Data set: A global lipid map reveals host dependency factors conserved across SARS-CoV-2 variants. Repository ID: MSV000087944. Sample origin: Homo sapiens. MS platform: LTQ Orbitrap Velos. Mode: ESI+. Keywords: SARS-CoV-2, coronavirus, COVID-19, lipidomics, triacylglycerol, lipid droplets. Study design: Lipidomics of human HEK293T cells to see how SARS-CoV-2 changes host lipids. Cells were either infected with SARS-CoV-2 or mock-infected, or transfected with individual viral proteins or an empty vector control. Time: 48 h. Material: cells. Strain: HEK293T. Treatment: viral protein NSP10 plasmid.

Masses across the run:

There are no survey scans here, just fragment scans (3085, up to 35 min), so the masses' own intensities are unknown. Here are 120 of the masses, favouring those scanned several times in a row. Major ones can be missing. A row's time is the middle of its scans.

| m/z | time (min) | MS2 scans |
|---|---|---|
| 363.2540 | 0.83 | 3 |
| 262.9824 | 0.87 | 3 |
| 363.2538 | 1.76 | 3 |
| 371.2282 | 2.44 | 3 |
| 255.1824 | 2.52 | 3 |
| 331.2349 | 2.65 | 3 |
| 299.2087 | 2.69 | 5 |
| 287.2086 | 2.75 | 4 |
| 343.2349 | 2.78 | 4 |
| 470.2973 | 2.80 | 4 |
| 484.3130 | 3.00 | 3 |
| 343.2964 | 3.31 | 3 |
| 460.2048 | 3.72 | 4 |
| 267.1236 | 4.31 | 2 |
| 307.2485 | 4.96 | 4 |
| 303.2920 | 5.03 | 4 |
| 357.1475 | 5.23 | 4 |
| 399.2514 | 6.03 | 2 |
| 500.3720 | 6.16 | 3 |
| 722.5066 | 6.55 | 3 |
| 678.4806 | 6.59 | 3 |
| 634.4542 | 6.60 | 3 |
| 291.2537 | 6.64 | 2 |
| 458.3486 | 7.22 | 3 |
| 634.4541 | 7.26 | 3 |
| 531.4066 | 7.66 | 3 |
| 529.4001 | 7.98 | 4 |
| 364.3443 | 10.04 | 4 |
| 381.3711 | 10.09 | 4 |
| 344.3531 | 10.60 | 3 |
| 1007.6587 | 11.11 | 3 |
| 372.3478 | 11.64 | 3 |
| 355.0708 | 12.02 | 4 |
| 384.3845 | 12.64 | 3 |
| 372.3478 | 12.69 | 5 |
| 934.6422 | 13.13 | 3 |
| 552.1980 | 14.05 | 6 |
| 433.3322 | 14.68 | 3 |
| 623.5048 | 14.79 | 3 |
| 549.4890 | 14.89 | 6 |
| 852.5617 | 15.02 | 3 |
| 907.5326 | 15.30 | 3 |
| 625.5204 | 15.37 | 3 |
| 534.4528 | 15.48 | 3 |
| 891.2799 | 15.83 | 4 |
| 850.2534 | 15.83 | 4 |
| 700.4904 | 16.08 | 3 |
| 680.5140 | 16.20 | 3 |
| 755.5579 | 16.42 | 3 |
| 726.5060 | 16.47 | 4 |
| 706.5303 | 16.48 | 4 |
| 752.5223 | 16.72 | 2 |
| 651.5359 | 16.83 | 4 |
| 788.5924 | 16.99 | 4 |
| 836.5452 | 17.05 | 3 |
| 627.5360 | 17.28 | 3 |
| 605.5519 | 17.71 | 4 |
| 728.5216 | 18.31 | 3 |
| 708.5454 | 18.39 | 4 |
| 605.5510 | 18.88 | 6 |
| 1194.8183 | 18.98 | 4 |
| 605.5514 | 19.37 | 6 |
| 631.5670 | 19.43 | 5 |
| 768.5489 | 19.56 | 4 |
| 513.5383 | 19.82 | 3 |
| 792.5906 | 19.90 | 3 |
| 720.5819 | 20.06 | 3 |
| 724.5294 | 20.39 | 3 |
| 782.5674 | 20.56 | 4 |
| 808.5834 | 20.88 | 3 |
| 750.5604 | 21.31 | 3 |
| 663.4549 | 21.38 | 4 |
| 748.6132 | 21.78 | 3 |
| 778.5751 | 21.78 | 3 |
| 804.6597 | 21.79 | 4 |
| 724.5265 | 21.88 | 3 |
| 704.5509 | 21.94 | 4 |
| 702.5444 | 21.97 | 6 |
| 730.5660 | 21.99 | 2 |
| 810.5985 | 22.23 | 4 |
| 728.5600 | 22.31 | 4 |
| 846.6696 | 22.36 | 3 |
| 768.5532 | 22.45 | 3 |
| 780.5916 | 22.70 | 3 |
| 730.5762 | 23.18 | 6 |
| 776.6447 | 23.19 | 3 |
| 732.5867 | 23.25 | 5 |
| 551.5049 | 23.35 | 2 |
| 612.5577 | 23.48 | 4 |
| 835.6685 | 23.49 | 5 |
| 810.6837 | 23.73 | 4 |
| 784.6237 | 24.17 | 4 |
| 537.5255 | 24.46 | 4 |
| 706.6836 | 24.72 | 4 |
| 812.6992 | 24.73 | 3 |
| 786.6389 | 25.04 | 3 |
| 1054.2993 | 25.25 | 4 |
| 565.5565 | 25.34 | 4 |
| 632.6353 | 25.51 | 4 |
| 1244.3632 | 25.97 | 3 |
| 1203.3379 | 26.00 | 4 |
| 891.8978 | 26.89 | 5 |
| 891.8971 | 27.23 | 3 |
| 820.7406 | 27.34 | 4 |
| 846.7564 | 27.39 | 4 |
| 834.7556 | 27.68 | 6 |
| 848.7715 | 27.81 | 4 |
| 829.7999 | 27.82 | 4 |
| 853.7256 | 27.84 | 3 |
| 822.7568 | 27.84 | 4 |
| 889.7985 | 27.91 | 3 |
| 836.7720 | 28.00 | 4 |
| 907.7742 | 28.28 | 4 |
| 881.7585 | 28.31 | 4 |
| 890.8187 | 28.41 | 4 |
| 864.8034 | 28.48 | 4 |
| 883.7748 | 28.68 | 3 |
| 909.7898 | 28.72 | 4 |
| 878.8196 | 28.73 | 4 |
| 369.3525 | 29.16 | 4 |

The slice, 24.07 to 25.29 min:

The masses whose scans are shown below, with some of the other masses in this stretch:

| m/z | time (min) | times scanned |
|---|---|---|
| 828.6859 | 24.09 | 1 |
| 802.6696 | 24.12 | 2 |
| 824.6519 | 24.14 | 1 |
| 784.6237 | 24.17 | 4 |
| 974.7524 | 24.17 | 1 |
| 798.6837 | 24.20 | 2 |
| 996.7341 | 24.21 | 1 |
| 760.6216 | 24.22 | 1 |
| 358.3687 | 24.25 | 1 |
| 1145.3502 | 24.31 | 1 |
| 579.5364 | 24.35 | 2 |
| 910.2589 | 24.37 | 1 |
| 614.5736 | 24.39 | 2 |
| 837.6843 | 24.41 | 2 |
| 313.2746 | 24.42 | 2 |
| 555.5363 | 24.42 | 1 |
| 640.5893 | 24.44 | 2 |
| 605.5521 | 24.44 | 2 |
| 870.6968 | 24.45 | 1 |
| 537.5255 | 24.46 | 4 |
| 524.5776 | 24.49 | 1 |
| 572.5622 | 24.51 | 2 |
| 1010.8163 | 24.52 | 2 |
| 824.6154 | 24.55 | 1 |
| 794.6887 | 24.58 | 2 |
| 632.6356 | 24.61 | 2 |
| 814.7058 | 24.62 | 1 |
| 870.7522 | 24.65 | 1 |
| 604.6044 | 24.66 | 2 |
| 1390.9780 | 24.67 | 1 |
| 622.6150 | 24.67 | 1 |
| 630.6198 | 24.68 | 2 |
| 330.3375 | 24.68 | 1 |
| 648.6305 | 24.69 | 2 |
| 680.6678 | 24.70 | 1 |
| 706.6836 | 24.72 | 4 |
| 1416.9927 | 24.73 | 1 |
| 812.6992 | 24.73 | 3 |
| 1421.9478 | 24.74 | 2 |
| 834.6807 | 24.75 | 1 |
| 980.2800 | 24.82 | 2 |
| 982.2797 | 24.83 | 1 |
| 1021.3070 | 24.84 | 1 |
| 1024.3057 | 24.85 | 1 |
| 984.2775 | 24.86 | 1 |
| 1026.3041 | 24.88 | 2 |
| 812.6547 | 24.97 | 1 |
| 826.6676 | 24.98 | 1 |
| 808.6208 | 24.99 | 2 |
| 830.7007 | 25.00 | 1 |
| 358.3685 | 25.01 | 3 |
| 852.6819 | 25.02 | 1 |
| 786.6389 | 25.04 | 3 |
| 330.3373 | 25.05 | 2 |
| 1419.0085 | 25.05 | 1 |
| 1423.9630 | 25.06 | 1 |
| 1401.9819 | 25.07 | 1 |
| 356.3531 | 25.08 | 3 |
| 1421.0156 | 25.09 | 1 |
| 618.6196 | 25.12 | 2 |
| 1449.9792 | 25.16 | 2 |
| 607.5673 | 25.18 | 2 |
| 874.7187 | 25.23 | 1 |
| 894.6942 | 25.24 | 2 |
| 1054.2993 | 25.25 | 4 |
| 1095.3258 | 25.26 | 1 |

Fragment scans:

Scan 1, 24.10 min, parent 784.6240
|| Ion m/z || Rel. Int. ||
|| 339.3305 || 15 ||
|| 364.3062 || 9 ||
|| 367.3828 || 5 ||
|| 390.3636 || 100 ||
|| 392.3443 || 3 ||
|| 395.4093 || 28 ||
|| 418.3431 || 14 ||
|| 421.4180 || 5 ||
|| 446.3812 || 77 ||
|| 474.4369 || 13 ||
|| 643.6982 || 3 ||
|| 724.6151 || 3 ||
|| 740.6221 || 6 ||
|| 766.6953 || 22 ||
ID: Best ion formula, uncertain: C45H87NO7P+. This scan alone may not settle the call.

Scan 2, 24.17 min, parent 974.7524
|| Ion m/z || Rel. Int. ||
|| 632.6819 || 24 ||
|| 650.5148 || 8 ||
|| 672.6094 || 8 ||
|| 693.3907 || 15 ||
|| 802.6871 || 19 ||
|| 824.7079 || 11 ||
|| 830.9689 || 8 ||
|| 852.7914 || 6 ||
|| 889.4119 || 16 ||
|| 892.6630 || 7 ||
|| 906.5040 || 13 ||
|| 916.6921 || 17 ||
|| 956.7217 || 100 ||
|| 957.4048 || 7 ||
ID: Best ion formula, uncertain: C54H104NO13+. This scan alone may not settle the call.

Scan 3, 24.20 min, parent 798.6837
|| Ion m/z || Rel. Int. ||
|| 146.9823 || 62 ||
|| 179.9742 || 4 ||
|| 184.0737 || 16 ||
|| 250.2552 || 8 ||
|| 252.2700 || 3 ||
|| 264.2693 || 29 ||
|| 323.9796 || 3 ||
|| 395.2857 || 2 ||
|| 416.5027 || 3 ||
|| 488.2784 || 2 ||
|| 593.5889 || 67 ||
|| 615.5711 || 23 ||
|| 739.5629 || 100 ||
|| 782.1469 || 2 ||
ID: Best ion formula, uncertain: C47H92NO8+. This scan alone may not settle the call.

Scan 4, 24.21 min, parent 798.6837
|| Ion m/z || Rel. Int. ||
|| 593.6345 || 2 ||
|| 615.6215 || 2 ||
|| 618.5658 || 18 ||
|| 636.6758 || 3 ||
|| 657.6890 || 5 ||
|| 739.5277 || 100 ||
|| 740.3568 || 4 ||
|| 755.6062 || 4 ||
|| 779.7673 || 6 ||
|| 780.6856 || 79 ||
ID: Best ion formula, uncertain: C47H92NO8+. This scan alone may not settle the call. Some main peaks are unassigned, so the spectrum may be mixed.

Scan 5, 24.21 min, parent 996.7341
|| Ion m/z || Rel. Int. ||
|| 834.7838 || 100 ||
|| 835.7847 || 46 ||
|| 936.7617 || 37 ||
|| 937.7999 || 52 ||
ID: Best ion formula, uncertain: C54H103NNaO13+. This scan alone may not settle the call.

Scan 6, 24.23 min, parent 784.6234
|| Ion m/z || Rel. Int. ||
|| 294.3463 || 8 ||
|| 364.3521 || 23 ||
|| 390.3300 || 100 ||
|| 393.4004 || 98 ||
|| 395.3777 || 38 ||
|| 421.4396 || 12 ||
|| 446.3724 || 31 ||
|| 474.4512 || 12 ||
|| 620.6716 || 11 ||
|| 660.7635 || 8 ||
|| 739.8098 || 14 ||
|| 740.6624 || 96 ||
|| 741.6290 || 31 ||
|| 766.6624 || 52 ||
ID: Best ion formula, uncertain: C45H87NO7P+. This scan alone may not settle the call.

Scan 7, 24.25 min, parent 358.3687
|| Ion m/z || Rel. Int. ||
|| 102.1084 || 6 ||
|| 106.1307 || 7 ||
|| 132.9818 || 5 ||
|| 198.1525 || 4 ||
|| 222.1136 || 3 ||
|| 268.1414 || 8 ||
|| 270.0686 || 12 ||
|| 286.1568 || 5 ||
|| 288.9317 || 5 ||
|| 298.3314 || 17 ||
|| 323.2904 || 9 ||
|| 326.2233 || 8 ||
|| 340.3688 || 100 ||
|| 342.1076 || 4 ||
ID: Best ion formula, uncertain: C22H48NO2+. Some main peaks are unassigned, so the spectrum may be mixed.

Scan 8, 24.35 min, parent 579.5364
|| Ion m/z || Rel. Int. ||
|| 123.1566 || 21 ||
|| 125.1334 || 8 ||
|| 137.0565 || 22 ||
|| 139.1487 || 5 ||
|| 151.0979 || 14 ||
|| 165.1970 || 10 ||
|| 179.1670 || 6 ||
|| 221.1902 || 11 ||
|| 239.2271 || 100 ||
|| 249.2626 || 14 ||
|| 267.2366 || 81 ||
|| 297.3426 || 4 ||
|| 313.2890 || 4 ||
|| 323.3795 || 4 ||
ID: Ion formula C37H71O4+; adduct and structure open. This scan alone may not settle the call. Some main peaks are unassigned, so the spectrum may be mixed.

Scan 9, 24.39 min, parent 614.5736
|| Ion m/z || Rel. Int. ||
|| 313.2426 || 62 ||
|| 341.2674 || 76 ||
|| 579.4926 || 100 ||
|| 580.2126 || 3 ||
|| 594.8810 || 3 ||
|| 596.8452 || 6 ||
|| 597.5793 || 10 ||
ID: Best ion formula, uncertain: C37H76NO5+. This scan alone may not settle the call. Some main peaks are unassigned, so the spectrum may be mixed.

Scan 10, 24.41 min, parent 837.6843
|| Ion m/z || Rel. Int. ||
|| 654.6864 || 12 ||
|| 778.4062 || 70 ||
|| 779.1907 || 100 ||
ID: Ion formula C47H95N2NaO6P+; adduct and structure open. This scan alone may not settle the call. Some main peaks are unassigned, so the spectrum may be mixed.

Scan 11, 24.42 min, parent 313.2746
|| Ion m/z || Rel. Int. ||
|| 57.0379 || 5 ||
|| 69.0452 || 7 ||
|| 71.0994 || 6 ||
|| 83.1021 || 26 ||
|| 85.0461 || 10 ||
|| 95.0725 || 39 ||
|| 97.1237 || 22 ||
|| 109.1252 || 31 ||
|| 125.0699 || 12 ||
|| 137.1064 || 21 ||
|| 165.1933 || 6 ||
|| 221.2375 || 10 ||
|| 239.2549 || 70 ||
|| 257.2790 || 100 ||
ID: Best ion formula, uncertain: C19H37O3+. This scan alone may not settle the call. Some main peaks are unassigned, so the spectrum may be mixed.

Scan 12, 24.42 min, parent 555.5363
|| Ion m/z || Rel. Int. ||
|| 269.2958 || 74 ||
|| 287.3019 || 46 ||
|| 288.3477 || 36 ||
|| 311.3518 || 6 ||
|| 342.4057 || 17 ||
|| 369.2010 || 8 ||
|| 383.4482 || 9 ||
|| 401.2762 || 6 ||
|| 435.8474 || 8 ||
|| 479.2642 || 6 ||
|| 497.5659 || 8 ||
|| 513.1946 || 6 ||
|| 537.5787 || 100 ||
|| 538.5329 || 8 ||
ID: Best ion formula, uncertain: C35H71O4+. This ion alone may not settle the call. Some main peaks are unassigned, so the spectrum may be mixed.

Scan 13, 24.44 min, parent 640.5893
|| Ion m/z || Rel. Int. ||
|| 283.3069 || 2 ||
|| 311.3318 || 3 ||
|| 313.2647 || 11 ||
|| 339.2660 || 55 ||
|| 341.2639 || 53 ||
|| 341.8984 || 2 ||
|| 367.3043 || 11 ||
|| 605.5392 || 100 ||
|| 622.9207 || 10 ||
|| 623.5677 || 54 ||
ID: Best ion formula, uncertain: C39H78NO5+.

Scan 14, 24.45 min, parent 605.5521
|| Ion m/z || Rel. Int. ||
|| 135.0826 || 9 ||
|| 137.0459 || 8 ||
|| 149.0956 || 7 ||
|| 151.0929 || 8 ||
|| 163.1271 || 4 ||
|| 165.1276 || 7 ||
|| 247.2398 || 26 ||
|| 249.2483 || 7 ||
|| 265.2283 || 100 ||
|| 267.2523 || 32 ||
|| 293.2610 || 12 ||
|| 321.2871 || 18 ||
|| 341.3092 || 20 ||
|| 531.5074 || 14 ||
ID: Best ion formula, uncertain: C39H73O4+. This scan alone may not settle the call. Some main peaks are unassigned, so the spectrum may be mixed.

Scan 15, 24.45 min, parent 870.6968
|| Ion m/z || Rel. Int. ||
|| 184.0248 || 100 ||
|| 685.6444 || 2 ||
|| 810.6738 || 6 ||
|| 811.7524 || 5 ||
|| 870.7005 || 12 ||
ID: Tentatively the lipid PC 42:2 (C50H96NO8P, [M+H]+). This scan alone may not settle the call. Confidence 0.69.
Peak assignments: 184.0248 C7H6NO5+; 810.6738 C48H93NO6P+; 870.7005 C50H97NO8P+ (precursor)

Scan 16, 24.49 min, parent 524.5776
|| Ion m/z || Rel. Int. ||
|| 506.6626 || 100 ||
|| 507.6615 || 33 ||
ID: Best ion formula, uncertain: C35H74NO+. This scan alone may not settle the call.

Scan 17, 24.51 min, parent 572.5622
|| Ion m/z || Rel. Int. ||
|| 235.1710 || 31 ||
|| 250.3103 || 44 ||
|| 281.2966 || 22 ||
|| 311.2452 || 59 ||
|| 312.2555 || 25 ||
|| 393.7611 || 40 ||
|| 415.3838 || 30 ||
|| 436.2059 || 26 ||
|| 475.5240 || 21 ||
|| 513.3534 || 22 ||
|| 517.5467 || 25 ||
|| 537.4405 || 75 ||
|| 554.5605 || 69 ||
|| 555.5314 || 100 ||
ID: Best ion formula, uncertain: C35H74NO4+.

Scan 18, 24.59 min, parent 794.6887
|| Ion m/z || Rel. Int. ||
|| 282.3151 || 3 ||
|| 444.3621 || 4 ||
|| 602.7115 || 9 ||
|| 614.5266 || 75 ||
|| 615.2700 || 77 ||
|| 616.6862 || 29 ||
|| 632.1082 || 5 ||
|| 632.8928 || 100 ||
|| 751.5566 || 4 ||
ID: Ion formula C48H92NO7+; adduct and structure open. This scan alone may not settle the call. Some main peaks are unassigned, so the spectrum may be mixed.

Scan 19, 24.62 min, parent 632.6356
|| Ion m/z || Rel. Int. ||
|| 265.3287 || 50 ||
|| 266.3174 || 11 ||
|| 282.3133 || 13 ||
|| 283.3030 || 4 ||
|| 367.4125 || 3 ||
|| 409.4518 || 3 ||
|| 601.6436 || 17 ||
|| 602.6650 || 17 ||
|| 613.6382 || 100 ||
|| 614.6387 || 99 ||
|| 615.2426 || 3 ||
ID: Best ion formula, uncertain: C42H82NO2+. This scan alone may not settle the call. Some main peaks are unassigned, so the spectrum may be mixed.

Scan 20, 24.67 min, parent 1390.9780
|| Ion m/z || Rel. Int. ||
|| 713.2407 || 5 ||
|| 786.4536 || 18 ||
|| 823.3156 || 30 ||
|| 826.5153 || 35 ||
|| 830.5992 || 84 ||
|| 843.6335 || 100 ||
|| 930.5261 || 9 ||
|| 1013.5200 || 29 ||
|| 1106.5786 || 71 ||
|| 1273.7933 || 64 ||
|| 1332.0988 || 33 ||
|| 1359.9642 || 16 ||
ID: Best ion formula, uncertain: C75H142NO17P2+. This scan alone may not settle the call.

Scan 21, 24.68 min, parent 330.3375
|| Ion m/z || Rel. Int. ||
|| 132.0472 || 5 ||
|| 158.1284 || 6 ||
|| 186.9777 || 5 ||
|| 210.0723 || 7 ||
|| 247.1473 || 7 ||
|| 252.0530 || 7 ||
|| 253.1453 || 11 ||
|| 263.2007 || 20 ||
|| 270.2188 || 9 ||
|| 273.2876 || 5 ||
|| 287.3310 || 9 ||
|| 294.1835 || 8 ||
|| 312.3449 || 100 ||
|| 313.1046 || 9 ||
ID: Best ion formula, uncertain: C20H44NO2+. Some main peaks are unassigned, so the spectrum may be mixed.

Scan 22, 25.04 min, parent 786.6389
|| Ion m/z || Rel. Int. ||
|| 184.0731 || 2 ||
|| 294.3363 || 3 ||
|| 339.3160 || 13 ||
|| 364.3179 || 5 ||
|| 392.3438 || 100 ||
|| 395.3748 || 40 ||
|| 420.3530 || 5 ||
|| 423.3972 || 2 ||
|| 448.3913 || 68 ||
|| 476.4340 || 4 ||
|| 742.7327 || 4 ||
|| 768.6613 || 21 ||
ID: Best ion formula, uncertain: C45H89NO7P+. This scan alone may not settle the call. Confidence 0.75.
Peak assignments: 448.3913 C25H55NO3P+

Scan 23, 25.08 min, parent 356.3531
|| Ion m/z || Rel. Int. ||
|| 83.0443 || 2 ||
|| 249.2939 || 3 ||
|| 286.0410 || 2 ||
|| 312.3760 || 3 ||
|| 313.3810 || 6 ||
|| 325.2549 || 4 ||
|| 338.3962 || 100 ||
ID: Ion formula C22H46NO2+; adduct and structure open. This scan alone may not settle the call. Some main peaks are unassigned, so the spectrum may be mixed.

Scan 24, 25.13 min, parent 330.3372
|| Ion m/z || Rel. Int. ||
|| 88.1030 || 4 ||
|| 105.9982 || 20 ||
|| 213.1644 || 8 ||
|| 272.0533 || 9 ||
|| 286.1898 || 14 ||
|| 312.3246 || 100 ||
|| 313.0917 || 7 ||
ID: Best ion formula, uncertain: C20H44NO2+.

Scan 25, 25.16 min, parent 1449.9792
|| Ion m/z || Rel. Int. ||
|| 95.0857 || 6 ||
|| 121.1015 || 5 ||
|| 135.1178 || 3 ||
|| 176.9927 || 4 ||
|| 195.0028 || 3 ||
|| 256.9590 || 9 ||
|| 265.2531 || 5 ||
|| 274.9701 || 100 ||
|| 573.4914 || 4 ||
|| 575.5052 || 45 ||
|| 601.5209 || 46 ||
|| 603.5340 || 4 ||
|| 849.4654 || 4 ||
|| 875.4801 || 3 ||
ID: Best ion formula, uncertain: C79H144NaO17P2+. Confidence 0.64.
Peak assignments: 95.0857 C7H11+; 121.1015 C9H13+; 256.9590 C3H8NaO8P2+; 265.2531 C18H33O+; 274.9701 C3H10NaO9P2+

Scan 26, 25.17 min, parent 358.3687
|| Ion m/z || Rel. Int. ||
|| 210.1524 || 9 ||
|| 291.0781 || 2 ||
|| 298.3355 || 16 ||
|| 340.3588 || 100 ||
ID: Likely formula C22H47NO2 ([M+H]+, ion C22H48NO2+). Confidence 0.74.
Peak assignments: 340.3588 C22H46NO+

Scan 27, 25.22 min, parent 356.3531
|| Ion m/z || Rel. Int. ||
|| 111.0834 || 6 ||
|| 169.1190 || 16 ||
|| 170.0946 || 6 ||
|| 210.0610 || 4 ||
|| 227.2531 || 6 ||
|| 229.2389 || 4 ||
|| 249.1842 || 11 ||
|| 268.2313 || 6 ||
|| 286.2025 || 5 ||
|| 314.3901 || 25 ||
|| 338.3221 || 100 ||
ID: Ion formula C22H46NO2+; adduct and structure open. Some main peaks are unassigned, so the spectrum may be mixed.

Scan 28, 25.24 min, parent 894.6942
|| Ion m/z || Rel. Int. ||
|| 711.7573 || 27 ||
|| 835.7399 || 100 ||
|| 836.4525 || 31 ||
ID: Best ion formula, uncertain: C50H98NNaO8P+. This ion alone may not settle the call. Some main peaks are unassigned, so the spectrum may be mixed.

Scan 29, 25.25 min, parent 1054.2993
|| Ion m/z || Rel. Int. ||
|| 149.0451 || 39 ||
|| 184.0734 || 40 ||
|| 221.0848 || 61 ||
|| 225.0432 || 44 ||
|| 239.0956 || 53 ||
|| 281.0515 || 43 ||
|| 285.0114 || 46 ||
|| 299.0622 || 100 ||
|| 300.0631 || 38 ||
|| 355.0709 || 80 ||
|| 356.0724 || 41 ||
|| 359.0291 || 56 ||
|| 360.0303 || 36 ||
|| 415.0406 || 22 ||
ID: By mass alone: 149.0451 C5H9O5+.

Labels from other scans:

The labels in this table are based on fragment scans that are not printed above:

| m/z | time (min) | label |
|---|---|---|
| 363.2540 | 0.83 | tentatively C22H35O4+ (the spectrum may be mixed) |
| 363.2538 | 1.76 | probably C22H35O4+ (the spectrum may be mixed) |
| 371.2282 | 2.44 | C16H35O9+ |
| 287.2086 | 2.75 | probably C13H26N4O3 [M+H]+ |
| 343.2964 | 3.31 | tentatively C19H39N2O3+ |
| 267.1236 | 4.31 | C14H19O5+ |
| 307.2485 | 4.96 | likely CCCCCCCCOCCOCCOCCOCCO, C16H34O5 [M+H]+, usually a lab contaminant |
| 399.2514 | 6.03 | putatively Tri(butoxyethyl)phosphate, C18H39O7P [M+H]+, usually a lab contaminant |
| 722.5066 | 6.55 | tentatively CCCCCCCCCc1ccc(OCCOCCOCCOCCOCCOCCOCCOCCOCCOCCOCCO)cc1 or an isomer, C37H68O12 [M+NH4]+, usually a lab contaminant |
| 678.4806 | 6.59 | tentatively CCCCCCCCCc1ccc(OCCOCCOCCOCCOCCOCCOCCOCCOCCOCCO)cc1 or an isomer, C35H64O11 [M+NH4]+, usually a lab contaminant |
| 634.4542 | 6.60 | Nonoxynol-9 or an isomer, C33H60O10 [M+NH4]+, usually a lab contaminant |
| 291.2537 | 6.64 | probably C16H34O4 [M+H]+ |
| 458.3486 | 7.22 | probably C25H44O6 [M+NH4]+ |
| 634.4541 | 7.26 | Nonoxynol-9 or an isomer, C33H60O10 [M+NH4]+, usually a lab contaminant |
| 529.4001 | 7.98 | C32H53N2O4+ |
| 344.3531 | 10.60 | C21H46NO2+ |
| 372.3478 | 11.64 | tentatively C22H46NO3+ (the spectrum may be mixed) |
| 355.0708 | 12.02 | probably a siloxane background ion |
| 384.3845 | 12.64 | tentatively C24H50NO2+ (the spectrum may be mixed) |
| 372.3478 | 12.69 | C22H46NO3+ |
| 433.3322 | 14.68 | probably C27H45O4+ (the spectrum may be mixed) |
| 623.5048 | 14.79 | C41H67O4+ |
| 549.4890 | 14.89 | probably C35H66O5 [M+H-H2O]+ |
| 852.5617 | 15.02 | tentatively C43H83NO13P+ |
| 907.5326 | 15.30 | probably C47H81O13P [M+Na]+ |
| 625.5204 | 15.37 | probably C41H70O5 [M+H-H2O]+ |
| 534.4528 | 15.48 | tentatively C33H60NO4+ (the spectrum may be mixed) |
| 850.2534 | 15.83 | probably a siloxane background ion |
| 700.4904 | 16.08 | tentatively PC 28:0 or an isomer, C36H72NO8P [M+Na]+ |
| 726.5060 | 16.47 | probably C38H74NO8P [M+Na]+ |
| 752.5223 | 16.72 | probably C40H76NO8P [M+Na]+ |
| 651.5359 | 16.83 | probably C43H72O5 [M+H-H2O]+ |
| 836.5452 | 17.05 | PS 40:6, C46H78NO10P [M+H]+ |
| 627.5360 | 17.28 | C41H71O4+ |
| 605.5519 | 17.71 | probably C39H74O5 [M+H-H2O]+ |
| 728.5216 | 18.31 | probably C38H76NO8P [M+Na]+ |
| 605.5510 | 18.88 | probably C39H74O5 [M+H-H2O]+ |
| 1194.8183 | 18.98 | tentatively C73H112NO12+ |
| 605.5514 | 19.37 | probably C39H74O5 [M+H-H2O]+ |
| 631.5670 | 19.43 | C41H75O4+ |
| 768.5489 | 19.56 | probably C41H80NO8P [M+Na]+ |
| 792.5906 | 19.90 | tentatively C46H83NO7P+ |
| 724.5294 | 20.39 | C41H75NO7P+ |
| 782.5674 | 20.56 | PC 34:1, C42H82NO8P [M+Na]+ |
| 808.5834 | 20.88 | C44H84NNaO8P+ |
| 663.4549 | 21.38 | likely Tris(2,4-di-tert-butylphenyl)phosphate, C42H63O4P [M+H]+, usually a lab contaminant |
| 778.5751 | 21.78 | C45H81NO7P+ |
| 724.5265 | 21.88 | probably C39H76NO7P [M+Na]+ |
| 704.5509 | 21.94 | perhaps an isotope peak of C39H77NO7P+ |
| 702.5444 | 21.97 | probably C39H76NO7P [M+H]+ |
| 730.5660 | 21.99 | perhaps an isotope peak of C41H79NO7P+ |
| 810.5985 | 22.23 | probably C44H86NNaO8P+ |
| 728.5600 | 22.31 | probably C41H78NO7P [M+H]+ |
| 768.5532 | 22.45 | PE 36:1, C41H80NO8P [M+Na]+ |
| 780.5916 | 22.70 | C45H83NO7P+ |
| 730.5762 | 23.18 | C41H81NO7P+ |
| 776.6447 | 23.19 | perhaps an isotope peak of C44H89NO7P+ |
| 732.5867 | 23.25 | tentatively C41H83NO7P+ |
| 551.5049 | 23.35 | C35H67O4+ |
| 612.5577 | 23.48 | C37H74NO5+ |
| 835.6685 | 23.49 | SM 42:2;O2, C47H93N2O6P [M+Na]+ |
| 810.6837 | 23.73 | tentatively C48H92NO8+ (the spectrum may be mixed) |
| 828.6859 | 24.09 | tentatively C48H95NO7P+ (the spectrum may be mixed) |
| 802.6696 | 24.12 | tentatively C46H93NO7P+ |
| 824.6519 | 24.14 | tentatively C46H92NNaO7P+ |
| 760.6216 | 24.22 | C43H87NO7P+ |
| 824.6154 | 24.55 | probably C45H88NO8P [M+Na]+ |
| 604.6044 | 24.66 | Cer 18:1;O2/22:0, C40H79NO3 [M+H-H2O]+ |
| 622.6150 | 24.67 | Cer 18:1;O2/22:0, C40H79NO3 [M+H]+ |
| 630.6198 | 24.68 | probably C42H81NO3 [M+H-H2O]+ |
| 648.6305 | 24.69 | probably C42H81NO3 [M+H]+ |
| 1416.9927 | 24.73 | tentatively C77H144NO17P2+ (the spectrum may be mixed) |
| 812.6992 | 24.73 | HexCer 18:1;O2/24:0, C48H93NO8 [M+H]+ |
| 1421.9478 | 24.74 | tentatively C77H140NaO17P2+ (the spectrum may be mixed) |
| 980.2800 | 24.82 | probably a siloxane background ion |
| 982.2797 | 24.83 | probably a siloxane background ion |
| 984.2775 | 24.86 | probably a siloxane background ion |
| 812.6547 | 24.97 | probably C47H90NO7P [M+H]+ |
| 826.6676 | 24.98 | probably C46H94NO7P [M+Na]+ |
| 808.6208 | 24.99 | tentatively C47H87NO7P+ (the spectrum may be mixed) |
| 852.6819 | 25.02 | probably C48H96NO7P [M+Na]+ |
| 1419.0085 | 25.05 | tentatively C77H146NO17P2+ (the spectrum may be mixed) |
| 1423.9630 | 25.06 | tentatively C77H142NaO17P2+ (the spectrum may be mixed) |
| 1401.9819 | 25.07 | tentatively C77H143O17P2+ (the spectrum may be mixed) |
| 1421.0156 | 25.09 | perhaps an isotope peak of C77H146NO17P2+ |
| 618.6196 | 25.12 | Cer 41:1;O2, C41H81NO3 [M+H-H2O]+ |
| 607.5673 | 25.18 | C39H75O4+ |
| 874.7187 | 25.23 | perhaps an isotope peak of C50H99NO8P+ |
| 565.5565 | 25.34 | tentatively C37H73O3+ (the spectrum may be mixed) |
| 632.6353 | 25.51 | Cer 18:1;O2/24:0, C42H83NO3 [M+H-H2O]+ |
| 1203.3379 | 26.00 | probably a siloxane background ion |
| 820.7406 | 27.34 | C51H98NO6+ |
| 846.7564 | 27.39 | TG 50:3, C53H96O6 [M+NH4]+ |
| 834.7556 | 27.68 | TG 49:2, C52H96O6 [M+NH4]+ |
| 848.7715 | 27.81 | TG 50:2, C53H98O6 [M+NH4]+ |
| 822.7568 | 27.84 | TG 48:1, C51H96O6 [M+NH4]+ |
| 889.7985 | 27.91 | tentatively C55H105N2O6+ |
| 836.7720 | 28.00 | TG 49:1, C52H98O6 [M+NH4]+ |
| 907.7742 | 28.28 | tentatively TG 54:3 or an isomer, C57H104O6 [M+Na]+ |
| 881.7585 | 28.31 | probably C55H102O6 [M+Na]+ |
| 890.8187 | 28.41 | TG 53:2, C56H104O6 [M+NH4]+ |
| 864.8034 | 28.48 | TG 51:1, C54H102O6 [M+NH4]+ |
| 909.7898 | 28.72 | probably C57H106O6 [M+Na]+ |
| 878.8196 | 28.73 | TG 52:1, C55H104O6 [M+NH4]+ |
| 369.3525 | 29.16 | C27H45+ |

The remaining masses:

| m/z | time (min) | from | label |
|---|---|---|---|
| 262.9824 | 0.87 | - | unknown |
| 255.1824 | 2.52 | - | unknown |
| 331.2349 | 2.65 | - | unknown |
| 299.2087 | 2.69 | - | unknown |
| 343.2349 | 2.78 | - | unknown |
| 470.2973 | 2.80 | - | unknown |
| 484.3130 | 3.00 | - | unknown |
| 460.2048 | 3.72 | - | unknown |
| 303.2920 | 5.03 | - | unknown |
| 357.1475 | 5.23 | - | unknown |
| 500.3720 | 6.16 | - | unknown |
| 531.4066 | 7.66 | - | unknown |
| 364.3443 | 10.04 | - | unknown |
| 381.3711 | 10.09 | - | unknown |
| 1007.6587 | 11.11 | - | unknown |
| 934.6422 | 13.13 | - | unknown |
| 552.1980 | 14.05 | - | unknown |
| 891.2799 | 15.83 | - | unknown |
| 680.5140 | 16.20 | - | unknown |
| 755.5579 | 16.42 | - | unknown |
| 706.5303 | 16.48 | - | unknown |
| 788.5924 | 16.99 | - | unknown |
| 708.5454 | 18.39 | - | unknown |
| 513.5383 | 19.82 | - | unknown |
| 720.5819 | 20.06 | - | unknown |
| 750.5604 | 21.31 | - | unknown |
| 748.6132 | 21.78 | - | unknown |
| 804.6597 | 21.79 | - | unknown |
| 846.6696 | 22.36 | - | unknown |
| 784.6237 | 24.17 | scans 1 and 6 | tentatively C45H87NO7P+ |
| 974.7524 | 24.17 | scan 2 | tentatively C54H104NO13+ |
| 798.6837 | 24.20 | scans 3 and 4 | tentatively C47H92NO8+ |
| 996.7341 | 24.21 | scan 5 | tentatively C54H103NNaO13+ |
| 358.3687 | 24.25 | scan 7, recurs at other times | tentatively C22H48NO2+ (the spectrum may be mixed) (perhaps background, or a peak's tail) |
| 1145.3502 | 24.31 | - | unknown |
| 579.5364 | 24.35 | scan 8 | probably C37H71O4+ (the spectrum may be mixed) |
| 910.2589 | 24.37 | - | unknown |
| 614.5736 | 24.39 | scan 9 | tentatively C37H76NO5+ (the spectrum may be mixed) |
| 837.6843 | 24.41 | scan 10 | probably C47H95N2NaO6P+ (the spectrum may be mixed) |
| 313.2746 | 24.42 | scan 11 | tentatively C19H37O3+ (the spectrum may be mixed) |
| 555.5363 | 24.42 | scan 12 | tentatively C35H71O4+ (the spectrum may be mixed) |
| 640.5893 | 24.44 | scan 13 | tentatively C39H78NO5+ |
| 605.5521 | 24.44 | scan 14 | tentatively C39H73O4+ (the spectrum may be mixed) |
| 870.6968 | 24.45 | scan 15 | tentatively PC 42:2, C50H96NO8P [M+H]+ |
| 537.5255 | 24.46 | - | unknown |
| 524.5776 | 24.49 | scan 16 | tentatively C35H74NO+ |
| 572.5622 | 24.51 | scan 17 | tentatively C35H74NO4+ |
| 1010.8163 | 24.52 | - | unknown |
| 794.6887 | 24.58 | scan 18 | probably C48H92NO7+ (the spectrum may be mixed) |
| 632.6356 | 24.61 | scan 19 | tentatively C42H82NO2+ (the spectrum may be mixed) |
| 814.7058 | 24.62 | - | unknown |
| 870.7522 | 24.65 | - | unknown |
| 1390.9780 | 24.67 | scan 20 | tentatively C75H142NO17P2+ |
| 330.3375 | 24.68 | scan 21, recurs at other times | tentatively C20H44NO2+ (the spectrum may be mixed) (perhaps background, or a peak's tail) |
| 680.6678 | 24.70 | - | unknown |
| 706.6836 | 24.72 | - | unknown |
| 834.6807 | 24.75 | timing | probably [M+Na]+ of the molecule that gives 812.6992 (HexCer 18:1;O2/24:0) |
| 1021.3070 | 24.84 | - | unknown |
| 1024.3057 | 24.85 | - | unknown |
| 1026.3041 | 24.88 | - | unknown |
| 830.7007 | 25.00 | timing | probably [M+H]+ of the molecule that gives 852.6819 (C48H96NO7P) |
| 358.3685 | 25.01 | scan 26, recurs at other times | probably C22H47NO2 [M+H]+ (perhaps background, or a peak's tail) |
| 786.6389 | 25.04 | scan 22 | tentatively C45H89NO7P+ |
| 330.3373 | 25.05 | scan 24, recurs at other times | tentatively C20H44NO2+ (perhaps background, or a peak's tail) |
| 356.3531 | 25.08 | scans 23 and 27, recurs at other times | probably C22H46NO2+ (the spectrum may be mixed) (perhaps background, or a peak's tail) |
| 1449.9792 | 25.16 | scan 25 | tentatively C79H144NaO17P2+ |
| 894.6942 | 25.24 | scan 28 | tentatively C50H98NNaO8P+ (the spectrum may be mixed) |
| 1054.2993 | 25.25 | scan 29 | unknown |
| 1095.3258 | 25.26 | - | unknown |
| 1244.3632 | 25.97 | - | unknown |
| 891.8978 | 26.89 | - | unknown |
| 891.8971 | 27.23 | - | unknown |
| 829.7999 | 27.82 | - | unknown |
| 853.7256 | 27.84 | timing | probably [M+Na]+ of the molecule that gives 848.7715 (TG 50:2) |
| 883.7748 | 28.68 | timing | probably [M+Na]+ of the molecule that gives 878.8196 (TG 52:1) |

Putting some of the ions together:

- At 24.73 min, 2 masses probably come from one molecule, HexCer 18:1;O2/24:0 (C48H93NO8): 812.6992 [M+H]+ and 834.6807 [M+Na]+.
- At 25.02 min, 2 masses probably come from one molecule, C48H96NO7P: 852.6819 [M+Na]+ and 830.7007 [M+H]+.
- At 27.81 min, 2 masses probably come from one molecule, TG 50:2 (C53H98O6): 848.7715 [M+NH4]+ and 853.7256 [M+Na]+.
- At 28.73 min, 2 masses probably come from one molecule, TG 52:1 (C55H104O6): 878.8196 [M+NH4]+ and 883.7748 [M+Na]+.